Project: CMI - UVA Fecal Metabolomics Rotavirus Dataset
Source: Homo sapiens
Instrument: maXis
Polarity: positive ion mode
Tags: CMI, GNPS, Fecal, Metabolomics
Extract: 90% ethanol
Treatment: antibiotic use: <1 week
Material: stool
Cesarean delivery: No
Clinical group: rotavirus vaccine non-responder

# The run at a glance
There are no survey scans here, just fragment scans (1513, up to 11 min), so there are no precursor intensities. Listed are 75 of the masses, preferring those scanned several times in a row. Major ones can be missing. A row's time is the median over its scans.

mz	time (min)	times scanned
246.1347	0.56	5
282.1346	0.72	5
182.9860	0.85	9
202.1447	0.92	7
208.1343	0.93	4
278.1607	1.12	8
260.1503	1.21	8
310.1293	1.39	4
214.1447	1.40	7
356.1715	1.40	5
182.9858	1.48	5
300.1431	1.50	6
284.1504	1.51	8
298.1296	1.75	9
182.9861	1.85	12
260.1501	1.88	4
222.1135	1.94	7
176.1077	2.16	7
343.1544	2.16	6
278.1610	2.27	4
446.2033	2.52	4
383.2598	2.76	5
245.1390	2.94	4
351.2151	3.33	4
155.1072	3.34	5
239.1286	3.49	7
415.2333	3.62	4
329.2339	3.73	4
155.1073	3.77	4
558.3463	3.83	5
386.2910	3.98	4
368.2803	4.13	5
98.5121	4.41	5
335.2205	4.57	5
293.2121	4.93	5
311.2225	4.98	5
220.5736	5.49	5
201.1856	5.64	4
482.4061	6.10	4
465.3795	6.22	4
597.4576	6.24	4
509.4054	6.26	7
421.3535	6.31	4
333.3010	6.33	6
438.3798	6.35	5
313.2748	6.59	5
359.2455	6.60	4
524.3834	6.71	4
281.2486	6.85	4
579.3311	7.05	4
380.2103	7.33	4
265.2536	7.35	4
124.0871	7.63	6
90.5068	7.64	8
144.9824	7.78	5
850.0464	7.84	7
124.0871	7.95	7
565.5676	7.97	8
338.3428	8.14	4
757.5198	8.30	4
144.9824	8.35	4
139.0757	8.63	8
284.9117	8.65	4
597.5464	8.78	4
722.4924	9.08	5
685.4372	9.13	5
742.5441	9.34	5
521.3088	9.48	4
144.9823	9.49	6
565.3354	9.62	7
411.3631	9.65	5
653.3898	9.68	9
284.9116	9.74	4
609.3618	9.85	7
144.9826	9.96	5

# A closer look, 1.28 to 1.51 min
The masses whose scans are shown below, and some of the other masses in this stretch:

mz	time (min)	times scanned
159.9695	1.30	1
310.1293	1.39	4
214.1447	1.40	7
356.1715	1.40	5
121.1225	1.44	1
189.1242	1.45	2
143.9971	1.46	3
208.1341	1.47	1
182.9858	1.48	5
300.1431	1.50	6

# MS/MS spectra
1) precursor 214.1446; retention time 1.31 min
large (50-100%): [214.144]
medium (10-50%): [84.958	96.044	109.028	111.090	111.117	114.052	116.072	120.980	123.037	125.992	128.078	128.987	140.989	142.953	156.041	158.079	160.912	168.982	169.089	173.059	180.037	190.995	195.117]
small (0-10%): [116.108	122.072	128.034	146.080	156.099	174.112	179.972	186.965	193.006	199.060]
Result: Best ion formula, uncertain: C11H20NO3+. Much of the strong signal is not assigned to this ion.

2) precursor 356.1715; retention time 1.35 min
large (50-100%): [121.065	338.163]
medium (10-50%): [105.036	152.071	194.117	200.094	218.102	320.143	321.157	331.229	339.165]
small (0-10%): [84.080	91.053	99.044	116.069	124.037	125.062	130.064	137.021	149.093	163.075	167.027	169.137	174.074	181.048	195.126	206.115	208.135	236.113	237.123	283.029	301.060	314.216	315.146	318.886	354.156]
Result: Best ion formula, uncertain: C17H26NO7+.

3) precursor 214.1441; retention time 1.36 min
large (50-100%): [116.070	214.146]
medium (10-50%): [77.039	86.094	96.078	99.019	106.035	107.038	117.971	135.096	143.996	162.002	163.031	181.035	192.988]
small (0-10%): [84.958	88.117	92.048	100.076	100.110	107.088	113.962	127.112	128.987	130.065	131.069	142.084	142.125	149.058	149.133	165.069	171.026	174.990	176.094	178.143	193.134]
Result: Best ion formula, uncertain: C11H20NO3+.

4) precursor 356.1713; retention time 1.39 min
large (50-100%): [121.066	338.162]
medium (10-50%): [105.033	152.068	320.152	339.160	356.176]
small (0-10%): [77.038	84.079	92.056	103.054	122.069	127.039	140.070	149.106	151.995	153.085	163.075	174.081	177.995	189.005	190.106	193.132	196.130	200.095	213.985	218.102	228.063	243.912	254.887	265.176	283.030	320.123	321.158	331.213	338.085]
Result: Best ion formula, uncertain: C17H26NO7+.

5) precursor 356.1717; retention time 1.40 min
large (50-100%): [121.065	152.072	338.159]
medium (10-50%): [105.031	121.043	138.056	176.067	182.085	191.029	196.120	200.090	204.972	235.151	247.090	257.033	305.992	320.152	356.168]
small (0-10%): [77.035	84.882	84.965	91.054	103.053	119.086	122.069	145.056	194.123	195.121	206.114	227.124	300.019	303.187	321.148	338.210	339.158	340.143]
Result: Tentatively Emiglitate, CCOC(=O)c1ccc(OCCN2CC(O)C(O)C(O)C2CO)cc1 (C17H25NO7, [M+H]+).

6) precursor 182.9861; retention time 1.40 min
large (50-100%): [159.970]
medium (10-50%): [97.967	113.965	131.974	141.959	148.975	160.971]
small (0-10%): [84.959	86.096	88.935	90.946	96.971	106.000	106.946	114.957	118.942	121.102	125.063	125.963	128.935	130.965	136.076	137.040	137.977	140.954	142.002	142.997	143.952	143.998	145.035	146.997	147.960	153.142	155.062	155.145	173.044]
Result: Likely inorganic or metal-containing ion. Confidence 0.65.

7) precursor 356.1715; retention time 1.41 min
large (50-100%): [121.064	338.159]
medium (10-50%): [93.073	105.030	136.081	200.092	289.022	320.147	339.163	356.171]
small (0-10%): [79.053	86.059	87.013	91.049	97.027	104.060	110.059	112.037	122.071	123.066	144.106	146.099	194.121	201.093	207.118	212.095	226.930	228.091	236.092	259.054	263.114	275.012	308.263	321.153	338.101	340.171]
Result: Best ion formula, uncertain: C17H26NO7+.

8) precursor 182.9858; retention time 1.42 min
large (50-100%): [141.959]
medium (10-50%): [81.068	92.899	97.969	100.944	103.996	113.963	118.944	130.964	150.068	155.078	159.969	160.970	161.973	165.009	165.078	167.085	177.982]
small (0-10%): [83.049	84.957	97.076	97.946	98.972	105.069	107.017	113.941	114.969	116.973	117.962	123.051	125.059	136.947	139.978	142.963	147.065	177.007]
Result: Likely inorganic or metal-containing ion. Confidence 0.65.

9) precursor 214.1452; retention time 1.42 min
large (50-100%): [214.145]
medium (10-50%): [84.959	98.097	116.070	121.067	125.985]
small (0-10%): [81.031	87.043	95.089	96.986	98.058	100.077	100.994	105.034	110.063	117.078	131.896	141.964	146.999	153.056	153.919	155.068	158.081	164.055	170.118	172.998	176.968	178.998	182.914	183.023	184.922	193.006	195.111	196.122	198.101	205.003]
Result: Best ion formula, uncertain: C11H20NO3+. This scan alone may not settle the call.

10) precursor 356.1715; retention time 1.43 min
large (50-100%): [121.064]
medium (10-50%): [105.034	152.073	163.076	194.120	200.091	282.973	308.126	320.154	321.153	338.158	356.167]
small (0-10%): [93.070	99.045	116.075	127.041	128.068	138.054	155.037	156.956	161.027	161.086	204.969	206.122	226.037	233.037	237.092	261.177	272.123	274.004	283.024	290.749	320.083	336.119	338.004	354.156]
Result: Best ion formula, uncertain: C17H26NO7+.

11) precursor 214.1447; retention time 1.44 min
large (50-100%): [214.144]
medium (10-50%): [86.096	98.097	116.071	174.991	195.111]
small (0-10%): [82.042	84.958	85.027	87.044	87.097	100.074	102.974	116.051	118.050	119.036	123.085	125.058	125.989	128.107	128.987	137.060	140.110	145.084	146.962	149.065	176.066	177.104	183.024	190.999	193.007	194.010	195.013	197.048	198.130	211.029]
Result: Ion C11H20NO3+, likely [M+H]+ of C11H19NO3; structure open.

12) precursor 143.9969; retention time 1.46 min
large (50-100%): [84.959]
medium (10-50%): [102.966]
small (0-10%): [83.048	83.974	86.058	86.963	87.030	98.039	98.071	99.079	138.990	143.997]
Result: Likely inorganic or metal-containing ion. This scan alone may not settle the call. Confidence 0.75.

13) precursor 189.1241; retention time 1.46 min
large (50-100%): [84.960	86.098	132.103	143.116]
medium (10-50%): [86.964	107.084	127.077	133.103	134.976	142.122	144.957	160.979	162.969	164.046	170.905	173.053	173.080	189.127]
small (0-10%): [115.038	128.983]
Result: Ion formula C8H17N2O3+; adduct and structure open.

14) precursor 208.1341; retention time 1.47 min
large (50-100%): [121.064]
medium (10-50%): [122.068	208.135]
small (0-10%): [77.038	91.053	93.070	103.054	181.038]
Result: Ion formula C12H18NO2+; adduct and structure open. Confidence 1.00.
Peak assignments: 93.070: C7H9+ loss of C5H9NO2 | 103.054: C8H7+ loss of C4H11NO2 | 121.064: C8H9O+ loss of C4H9NO | 208.135: C12H18NO2+ (precursor)

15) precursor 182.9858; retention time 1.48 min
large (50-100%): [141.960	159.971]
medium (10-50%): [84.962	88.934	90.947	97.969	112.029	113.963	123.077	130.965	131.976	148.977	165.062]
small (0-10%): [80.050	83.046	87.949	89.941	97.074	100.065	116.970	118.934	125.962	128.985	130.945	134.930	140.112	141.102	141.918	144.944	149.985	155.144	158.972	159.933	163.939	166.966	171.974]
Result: Likely inorganic or metal-containing ion. Confidence 0.65.

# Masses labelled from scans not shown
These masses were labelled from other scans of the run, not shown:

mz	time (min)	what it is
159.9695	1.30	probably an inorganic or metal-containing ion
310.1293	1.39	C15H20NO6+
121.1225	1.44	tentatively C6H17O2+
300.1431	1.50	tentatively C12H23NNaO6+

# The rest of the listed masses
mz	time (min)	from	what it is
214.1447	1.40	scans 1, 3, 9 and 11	probably C11H19NO3 [M+H]+
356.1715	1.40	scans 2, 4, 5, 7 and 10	tentatively Emiglitate, C17H25NO7 [M+H]+
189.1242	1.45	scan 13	probably C8H17N2O3+
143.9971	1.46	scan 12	probably an inorganic or metal-containing ion
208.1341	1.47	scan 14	C12H18NO2+
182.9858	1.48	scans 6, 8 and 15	probably an inorganic or metal-containing ion